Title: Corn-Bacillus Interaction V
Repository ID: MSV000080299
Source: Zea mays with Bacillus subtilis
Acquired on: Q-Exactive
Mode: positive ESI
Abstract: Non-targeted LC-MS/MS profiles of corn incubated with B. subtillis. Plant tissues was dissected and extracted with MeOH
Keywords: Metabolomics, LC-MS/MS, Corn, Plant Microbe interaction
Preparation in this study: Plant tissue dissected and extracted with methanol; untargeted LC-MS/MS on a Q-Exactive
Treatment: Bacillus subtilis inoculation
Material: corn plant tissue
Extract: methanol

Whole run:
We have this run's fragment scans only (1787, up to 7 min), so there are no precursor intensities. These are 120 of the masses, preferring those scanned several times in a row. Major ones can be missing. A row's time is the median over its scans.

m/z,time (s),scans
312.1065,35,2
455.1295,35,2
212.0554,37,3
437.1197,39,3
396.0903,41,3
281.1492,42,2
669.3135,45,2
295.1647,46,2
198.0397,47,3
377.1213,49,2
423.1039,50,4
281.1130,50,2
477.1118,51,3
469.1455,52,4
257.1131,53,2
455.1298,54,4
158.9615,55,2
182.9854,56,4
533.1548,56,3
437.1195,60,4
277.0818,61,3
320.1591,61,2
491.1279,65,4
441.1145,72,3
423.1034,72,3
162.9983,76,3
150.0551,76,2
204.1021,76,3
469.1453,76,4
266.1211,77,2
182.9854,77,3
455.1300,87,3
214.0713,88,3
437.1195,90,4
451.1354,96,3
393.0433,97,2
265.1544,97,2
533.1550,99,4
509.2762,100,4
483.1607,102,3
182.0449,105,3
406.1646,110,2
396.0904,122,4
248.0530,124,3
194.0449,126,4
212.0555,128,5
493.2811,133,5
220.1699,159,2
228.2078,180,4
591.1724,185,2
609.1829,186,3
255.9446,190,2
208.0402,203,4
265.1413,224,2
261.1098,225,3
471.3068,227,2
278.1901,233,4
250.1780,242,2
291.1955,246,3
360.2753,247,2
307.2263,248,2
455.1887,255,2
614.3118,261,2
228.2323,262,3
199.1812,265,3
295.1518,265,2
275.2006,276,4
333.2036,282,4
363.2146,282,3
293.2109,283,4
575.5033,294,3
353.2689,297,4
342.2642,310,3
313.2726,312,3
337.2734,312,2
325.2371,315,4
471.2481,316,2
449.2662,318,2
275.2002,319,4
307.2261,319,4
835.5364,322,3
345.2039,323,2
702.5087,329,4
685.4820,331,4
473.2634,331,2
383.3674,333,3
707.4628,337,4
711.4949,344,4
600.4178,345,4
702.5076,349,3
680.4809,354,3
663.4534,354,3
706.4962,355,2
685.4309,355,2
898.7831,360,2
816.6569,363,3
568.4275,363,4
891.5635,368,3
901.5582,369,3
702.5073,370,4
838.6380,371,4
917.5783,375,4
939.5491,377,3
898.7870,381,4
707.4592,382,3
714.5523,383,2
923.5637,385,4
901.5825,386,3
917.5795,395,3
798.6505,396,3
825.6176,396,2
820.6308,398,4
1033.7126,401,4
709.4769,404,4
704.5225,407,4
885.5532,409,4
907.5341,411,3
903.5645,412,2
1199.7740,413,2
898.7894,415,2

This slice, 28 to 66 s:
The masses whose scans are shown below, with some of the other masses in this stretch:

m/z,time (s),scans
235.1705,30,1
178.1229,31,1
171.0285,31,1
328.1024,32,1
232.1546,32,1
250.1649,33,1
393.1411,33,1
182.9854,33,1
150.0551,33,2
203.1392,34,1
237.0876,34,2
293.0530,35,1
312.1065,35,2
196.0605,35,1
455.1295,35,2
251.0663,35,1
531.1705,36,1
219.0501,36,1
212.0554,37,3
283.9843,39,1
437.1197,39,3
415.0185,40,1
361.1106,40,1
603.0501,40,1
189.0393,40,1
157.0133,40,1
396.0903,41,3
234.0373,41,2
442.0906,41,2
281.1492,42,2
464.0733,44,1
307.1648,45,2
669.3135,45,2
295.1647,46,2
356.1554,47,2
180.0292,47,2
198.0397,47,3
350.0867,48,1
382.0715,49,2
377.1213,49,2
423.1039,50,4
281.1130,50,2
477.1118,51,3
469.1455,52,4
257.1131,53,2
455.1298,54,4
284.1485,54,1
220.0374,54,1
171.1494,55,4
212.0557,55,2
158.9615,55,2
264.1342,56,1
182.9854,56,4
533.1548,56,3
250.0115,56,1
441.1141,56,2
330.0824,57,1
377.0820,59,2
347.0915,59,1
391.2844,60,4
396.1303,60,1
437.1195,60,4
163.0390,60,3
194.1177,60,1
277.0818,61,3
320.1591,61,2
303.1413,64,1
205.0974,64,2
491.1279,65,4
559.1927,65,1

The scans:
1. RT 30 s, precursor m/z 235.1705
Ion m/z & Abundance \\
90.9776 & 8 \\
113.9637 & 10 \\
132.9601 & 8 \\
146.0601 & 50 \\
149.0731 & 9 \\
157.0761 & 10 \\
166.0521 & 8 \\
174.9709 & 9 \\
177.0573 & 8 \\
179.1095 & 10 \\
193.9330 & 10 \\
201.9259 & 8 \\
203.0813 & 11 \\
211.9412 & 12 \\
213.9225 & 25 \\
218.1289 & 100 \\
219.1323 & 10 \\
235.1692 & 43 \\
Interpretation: Best ion formula, uncertain: C15H23O2+. A better scan would help confirm this.

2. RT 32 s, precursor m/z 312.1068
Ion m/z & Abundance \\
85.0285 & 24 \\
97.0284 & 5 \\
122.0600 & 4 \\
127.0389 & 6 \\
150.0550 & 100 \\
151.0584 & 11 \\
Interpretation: Best ion formula, uncertain: C14H18NO7+. This ion alone may not settle the call.

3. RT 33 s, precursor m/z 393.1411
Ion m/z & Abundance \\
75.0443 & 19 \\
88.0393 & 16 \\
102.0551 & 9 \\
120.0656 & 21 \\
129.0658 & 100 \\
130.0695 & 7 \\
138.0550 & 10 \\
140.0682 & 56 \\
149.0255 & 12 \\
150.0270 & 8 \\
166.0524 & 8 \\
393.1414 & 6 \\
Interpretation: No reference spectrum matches. No formula scored well. Low-mass fragments fit 129.0658 C5H9N2O2+, 120.0656 C4H10NO3+, 102.0551 C4H8NO2+, 88.0393 C3H6NO2+, 75.0443 C3H7O2+.

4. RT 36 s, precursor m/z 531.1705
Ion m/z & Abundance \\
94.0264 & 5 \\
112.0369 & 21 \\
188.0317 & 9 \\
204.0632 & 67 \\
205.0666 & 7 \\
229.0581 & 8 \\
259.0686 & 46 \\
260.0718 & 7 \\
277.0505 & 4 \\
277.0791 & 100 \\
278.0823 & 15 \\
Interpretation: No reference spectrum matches. Candidate ion formulas, none certain: C22H28N4NaO10+, score 0.08.

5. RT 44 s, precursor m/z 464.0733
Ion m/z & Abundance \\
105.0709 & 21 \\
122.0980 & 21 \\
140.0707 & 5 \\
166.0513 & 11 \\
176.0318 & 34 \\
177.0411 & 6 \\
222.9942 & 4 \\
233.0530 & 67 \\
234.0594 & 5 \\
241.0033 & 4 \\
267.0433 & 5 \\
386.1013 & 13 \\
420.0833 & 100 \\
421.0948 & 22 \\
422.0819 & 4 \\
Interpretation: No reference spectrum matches. No formula scored well. Mass differences fit CO2 to 420.0833. Low-mass fragments fit 140.0707 C7H10NO2+.

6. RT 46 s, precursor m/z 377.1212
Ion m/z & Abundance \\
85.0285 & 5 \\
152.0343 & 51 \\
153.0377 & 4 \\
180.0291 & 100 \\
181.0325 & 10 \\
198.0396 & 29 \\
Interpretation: Assigned product ions: 198.0396 C8H8NO5+, 180.0291 C8H6NO4+, 152.0343 C7H6NO3+. Likely formula C14H17NO10 ([M+NH4]+, ion C14H21N2O10+).
Possible structures for C14H17NO10 [M+NH4]+ (probability):
- TRIBOA-glucoside, O=C1C(OC2OC(CO)C(O)C(O)C2O)Oc2cc(O)ccc2N1O, p=0.38
- Triglochinin, N#CC(OC1OC(CO)C(O)C(O)C1O)=C(C=CC(=O)O)CC(=O)O, p=0.03
- none of these, p=0.59

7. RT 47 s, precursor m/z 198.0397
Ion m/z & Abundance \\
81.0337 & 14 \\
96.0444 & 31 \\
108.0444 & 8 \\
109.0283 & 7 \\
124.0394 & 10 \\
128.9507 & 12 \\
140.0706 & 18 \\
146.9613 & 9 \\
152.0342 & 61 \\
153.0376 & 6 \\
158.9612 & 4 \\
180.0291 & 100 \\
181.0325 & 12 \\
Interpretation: Peaks explained: 180.0291 C8H6NO4+, 152.0342 C7H6NO3+, 96.0444 C5H6NO+, 81.0337 C5H5O+. Likely formula C8H7NO5 ([M+H]+, ion C8H8NO5+).
Possible structures for C8H7NO5 [M+H]+ (probability):
- TRIBOA, O=C1C(O)Oc2cc(O)ccc2N1O, p=0.20
- none of these, p=0.80

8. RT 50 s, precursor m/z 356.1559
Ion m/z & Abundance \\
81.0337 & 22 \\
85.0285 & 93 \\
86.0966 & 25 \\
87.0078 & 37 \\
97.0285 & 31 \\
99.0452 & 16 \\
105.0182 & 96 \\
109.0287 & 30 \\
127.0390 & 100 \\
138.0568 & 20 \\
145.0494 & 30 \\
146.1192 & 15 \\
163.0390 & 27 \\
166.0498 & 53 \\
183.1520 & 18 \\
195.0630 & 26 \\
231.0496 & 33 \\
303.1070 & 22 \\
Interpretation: Ion formula C13H26NO10+; adduct and structure open.

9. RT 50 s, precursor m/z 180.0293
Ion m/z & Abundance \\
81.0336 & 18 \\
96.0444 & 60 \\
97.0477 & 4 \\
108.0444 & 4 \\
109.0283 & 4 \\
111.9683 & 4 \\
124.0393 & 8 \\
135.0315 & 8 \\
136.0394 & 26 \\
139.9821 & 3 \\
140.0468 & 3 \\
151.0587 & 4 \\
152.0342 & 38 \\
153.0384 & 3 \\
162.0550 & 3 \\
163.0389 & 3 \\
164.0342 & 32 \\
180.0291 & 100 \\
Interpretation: Comes out with scan 7, and the two masses fit one molecule, C8H7NO5, as [M+H]+ there and [M+H-H2O]+ here. So this ion is probably C8H6NO4+.
Possible structures (probability):
- 7-hydroxy-4H-1,4-benzoxazine-2,3-dione, O=c1[nH]c2ccc(O)cc2oc1=O as [M+H]+, p=0.09
- TRIBOA, O=C1C(O)Oc2cc(O)ccc2N1O as [M+H-H2O]+, p=0.06
- none of these, p=0.85

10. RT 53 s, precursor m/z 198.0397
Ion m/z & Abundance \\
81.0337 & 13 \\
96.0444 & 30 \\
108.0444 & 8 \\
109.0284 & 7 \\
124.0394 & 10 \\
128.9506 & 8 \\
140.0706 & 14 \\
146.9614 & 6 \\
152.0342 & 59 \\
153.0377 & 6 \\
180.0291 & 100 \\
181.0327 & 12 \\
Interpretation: Fragments: 180.0291 C8H6NO4+, 152.0342 C7H6NO3+, 124.0394 C6H6NO2+, 108.0444 C6H6NO+, 96.0444 C5H6NO+, 81.0337 C5H5O+. Ion formula C8H8NO5+; adduct and structure open.

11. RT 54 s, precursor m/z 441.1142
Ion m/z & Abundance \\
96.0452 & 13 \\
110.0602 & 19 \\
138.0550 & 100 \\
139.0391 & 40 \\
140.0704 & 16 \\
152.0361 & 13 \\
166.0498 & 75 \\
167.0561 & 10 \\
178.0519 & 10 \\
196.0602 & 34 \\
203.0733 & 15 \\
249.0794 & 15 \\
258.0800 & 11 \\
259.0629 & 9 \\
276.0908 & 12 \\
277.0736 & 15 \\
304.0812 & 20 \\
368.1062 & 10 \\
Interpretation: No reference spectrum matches. Candidate ion formulas, none certain: C18H21N2O11+, score 0.69. The first would be C18H20N2O11 as [M+H]+. Assuming C18H21N2O11+: assigned product ions: 166.0498 C8H8NO3+, 138.0550 C7H8NO2+.

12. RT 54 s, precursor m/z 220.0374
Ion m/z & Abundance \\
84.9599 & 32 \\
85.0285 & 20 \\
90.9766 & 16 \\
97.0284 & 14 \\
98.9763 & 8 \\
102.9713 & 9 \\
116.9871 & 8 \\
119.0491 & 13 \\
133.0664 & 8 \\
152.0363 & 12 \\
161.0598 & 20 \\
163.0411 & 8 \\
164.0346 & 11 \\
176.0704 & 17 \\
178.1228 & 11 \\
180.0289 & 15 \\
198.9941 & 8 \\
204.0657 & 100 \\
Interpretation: Probably not a sample metabolite as such: calcium adduct ion, CaC6H11N3O2Na+.

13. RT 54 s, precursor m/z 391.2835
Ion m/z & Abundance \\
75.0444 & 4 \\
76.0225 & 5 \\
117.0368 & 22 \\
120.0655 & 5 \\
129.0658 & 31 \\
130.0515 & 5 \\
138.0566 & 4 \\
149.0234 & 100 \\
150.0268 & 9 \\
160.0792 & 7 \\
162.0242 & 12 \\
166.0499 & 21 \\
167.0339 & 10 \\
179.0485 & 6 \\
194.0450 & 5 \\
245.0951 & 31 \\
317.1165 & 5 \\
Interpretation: Fragment formulas: 167.0339 C8H7O4+, 149.0234 C8H5O3+, 75.0444 C3H7O2+. Tentatively Dioctyl Phthalate, CCCCCCCCOC(=O)c1ccccc1C(=O)OCCCCCCCC or a related isomer (C24H38O4, [M+H]+). Much of the strong signal is not assigned to this ion.

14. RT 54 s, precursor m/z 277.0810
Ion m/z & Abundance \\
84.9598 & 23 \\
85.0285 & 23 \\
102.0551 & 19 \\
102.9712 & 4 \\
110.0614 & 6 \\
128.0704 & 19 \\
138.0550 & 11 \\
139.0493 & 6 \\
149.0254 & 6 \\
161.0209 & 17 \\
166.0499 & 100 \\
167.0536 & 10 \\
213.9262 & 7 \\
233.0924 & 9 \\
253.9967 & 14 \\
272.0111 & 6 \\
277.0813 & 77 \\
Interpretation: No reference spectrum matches. Candidate ion formulas, none certain: C13H13N2O5+, score 0.16. Low-mass fragments fit 139.0493 C6H7N2O2+, 102.0551 C4H8NO2+, 85.0285 C4H5O2+.

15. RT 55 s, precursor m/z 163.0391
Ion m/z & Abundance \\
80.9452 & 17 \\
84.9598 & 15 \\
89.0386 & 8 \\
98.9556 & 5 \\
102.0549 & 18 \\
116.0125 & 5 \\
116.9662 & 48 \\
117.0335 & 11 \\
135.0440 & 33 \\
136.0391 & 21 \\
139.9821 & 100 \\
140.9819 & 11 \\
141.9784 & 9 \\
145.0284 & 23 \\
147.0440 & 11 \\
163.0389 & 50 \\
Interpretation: Assigned product ions: 145.0284 C9H5O2+, 135.0440 C8H7O2+, 117.0335 C8H5O+, 89.0386 C7H5+. Best ion formula, uncertain: C9H7O3+. Much of the strong signal is not assigned to this ion.

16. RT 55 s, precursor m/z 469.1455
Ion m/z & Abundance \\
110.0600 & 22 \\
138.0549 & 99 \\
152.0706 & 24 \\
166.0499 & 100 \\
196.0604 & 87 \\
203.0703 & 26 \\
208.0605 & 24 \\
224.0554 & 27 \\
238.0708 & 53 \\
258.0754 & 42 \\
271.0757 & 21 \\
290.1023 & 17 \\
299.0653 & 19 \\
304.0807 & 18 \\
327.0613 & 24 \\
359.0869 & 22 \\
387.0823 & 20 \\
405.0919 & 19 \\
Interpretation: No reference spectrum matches. Candidate ion formulas, none certain: C20H25N2O11+, score 0.59. The first would be C20H24N2O11 as [M+H]+. Assuming C20H25N2O11+: assigned ions: 238.0708 C11H12NO5+, 196.0604 C9H10NO4+, 166.0499 C8H8NO3+, 138.0549 C7H8NO2+.

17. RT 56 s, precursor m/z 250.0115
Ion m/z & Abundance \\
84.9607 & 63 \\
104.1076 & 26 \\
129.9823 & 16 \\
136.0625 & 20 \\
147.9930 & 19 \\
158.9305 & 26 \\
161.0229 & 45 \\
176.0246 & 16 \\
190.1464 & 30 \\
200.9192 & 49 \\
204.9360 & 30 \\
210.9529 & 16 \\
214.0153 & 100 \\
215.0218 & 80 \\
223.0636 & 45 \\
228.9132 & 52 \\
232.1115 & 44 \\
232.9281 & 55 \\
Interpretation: Ion formula C9H9KNO5+; adduct and structure open. This ion alone may not settle the call. Much of the strong signal is not assigned to this ion.

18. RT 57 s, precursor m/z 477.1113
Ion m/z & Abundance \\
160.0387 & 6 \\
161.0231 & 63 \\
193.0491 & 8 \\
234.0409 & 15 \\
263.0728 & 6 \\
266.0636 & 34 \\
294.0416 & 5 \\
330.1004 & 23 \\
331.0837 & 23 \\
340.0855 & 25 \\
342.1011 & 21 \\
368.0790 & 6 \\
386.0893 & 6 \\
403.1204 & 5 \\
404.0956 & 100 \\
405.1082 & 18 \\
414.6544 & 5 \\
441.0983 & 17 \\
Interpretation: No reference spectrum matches. Candidate ion formulas, none certain: C25H21N2O6S+, score 0.12.

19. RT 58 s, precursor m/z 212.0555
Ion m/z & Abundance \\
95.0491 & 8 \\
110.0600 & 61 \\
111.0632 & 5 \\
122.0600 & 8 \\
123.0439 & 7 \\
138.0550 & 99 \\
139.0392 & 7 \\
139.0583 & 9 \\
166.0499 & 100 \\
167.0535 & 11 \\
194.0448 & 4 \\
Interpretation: Assigned product ions: 166.0499 C8H8NO3+, 138.0550 C7H8NO2+, 122.0600 C7H8NO+, 110.0600 C6H8NO+. [M+H]+ of C9H9NO5, probably DIMBOA, COc1ccc2c(c1)OC(O)C(=O)N2O. Class: Benzoxazines.
Possible structures for C9H9NO5 [M+H]+ (probability):
- DIMBOA, COc1ccc2c(c1)OC(O)C(=O)N2O, p=0.78
- none of these, p=0.22

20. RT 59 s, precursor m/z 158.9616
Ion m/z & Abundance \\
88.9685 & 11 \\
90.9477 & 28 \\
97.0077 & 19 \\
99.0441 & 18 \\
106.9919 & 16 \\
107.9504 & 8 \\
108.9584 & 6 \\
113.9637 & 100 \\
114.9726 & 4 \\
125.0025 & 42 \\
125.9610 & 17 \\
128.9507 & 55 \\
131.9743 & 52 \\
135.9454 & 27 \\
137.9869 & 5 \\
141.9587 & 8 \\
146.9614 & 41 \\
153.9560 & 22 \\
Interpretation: Likely salt cluster ion.

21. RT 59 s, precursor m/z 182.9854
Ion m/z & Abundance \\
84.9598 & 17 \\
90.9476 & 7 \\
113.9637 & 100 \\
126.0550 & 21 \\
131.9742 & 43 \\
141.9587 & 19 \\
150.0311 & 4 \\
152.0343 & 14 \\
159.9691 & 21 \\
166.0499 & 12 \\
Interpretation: Likely inorganic or metal-containing ion.

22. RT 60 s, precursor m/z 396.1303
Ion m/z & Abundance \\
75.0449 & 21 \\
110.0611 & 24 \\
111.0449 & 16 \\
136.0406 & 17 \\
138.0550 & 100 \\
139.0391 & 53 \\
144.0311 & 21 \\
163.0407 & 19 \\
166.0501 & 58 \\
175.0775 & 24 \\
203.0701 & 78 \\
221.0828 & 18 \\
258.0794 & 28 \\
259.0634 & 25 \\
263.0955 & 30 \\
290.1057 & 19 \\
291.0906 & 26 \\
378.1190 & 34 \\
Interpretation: Probably not a sample metabolite as such: calcium adduct ion, CaC15H27NO7Na+.

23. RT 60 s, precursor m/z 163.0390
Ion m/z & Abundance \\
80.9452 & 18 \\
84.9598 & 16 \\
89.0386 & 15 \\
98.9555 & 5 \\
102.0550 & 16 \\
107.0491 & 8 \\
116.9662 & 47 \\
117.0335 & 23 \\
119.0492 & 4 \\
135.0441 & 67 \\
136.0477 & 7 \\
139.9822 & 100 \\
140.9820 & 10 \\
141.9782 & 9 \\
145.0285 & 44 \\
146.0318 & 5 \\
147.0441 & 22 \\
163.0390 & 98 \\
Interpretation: Assigned ions: 145.0285 C9H5O2+, 135.0441 C8H7O2+, 117.0335 C8H5O+, 89.0386 C7H5+. Best ion formula, uncertain: C9H7O3+.

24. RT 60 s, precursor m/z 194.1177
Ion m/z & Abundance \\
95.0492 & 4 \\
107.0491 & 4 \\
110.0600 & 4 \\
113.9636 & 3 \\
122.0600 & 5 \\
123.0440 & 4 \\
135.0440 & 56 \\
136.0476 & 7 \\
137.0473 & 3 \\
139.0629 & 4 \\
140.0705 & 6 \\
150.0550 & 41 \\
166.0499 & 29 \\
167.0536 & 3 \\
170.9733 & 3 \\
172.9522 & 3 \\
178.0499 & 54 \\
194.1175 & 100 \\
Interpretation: Assigned product ions: 150.0550 C8H8NO2+, 140.0705 C7H10NO2+, 135.0440 C8H7O2+, 122.0600 C7H8NO+. Ion formula C11H16NO2+; adduct and structure open.

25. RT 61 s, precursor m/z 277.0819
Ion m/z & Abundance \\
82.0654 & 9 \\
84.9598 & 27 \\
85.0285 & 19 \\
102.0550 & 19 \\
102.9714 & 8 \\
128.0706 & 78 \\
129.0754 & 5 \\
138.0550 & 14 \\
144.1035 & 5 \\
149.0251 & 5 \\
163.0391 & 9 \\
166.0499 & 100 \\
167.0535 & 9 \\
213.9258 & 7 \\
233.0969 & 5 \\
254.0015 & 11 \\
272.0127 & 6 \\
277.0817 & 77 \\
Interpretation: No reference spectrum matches. Candidate ion formulas, none certain: C13H13N2O5+, score 0.75. The first would be C13H12N2O5 as [M+H]+. Assuming C13H13N2O5+: peaks explained: 166.0499 C8H8NO3+, 102.0550 C4H8NO2+.

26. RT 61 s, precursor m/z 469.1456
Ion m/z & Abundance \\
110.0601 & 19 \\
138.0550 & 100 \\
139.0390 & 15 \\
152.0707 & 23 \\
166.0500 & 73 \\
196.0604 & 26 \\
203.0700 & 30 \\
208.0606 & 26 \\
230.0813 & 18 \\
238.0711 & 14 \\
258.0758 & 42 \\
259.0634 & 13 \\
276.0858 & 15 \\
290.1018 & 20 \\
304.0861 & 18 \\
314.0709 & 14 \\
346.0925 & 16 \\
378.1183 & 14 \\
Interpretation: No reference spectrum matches. Candidate ion formulas, none certain: C20H25N2O11+, score 0.58. The first would be C20H24N2O11 as [M+H]+. Assuming C20H25N2O11+: peaks explained: 166.0500 C8H8NO3+, 138.0550 C7H8NO2+.

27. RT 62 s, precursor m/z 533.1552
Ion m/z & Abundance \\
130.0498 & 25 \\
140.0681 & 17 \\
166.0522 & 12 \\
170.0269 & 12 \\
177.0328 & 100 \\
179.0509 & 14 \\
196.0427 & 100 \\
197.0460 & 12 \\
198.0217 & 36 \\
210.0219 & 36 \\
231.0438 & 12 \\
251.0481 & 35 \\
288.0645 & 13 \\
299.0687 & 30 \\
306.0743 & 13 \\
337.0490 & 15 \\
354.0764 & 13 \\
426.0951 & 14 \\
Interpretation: Assigned product ions: 299.0687 C12H15N2O5S+, 210.0219 C9H8NO3S+, 198.0217 C8H8NO3S+, 196.0427 C9H10NO2S+. Likely formula C20H28N4O11S ([M+H]+, ion C20H29N4O11S+).

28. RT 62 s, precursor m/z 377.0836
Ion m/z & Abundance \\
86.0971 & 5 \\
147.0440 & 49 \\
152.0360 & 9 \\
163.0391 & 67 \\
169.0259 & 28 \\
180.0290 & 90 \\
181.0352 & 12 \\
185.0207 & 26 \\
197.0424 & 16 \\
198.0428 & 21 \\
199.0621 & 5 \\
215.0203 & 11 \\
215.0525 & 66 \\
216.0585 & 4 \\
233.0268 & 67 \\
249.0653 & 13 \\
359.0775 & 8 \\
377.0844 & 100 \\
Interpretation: Fragments: 233.0268 C6H10NaO8+, 215.0525 C7H12NaO6+, 185.0207 C9H6NaO3+, 169.0259 C9H6NaO2+, 163.0391 C9H7O3+, 147.0440 C9H7O2+. Best ion formula, uncertain: C16H18NaO9+.

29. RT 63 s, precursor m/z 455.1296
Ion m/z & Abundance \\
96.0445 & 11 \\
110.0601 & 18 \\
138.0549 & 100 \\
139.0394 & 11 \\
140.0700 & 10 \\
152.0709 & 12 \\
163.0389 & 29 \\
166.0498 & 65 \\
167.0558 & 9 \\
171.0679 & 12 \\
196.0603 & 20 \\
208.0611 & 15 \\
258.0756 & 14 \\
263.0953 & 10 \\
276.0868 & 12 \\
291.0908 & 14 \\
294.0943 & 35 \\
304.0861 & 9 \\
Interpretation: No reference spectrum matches. Candidate ion formulas, none certain: C19H23N2O11+, score 0.62. The first would be C19H22N2O11 as [M+H]+. Assuming C19H23N2O11+: assigned product ions: 208.0611 C10H10NO4+, 196.0603 C9H10NO4+, 166.0498 C8H8NO3+, 163.0389 C9H7O3+, 138.0549 C7H8NO2+, 110.0601 C6H8NO+.

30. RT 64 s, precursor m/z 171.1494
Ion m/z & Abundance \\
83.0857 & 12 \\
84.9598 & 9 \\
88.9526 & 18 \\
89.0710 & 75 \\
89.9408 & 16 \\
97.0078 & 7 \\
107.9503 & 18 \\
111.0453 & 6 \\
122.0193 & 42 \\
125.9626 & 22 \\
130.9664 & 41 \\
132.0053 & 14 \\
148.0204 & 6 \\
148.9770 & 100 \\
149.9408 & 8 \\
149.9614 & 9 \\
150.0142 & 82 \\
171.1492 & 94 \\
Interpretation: Best ion formula, uncertain: C9H19N2O+. A better scan would help confirm this. Much of the strong signal is not assigned to this ion.

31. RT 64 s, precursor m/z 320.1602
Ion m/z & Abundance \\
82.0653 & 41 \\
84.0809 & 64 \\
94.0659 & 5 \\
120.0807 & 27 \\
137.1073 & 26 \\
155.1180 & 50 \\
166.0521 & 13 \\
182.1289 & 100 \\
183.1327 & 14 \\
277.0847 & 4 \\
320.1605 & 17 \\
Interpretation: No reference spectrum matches. Candidate ion formulas, none certain: C16H22N3O4+, score 0.67. Assuming C16H22N3O4+: peaks explained: 182.1289 C9H16N3O+, 155.1180 C8H15N2O+, 84.0809 C5H10N+, 82.0653 C5H8N+.

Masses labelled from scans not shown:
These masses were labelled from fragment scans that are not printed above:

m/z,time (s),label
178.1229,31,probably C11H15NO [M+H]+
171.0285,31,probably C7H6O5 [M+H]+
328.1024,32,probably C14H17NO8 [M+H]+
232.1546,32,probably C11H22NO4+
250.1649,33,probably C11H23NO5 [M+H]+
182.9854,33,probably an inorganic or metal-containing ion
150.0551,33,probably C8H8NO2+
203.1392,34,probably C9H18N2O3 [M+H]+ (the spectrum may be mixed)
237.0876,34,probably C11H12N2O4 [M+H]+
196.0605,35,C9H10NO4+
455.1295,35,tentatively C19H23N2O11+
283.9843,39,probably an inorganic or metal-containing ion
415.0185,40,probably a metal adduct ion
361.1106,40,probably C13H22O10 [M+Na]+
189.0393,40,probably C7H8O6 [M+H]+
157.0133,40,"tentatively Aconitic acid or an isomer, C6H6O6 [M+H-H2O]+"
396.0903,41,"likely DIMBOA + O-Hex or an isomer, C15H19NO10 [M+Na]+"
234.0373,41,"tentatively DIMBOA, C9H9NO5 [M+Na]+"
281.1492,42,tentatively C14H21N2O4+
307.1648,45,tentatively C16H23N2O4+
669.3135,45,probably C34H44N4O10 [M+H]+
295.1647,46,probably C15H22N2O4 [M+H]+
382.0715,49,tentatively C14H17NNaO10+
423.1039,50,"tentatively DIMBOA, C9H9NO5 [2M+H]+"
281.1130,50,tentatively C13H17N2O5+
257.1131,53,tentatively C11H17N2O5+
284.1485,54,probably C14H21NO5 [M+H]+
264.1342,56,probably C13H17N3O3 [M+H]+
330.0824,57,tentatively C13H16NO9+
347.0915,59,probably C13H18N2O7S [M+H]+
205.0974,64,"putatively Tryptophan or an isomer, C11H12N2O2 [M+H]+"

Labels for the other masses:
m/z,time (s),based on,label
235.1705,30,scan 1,tentatively C15H23O2+
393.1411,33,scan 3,not assigned
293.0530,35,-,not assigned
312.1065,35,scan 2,tentatively C14H18NO7+
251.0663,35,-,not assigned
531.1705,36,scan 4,not assigned
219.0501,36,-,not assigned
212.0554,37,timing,probably [M+H]+ of the molecule that gives 234.0373 (tentatively DIMBOA)
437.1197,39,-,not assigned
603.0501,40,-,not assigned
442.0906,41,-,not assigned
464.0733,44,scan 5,not assigned
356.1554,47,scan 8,C13H26NO10+
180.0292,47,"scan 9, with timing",probably [M+H-H2O]+ of the molecule that gives 198.0397 (C8H7NO5)
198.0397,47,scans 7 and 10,probably C8H7NO5 [M+H]+
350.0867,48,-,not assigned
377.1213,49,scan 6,probably C14H17NO10 [M+NH4]+
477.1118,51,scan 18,not assigned
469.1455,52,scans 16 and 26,not assigned
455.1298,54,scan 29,not assigned
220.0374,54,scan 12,probably a calcium adduct ion
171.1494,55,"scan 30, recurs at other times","tentatively C9H19N2O+ (the spectrum may be mixed) (perhaps background, or a peak's tail)"
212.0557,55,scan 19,"likely DIMBOA, C9H9NO5 [M+H]+"
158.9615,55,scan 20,probably a salt cluster ion
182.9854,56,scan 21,probably an inorganic or metal-containing ion
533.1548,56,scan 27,probably C20H28N4O11S [M+H]+
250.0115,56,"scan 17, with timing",probably [M+K]+ of the molecule that gives 212.0557 (likely DIMBOA)
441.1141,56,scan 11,not assigned
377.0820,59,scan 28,tentatively C16H18NaO9+
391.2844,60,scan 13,"tentatively Dioctyl Phthalate or an isomer, C24H38O4 [M+H]+ (the spectrum may be mixed), usually a lab contaminant"
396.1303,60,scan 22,probably a calcium adduct ion
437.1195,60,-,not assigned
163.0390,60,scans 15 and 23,tentatively C9H7O3+ (the spectrum may be mixed)
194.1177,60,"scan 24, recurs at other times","C11H16NO2+ (perhaps background, or a peak's tail)"
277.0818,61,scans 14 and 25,not assigned
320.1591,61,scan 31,not assigned
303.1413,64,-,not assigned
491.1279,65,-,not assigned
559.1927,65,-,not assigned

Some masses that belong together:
- At 41 s, 2 masses probably come from one molecule, tentatively DIMBOA (C9H9NO5): 234.0373 [M+Na]+ and 212.0554 [M+H]+.
- At 47 s, 2 masses probably come from one molecule, C8H7NO5: 198.0397 [M+H]+ and 180.0292 [M+H-H2O]+.
- At 55 s, 2 masses probably come from one molecule, likely DIMBOA (C9H9NO5): 212.0557 [M+H]+ and 250.0115 [M+K]+.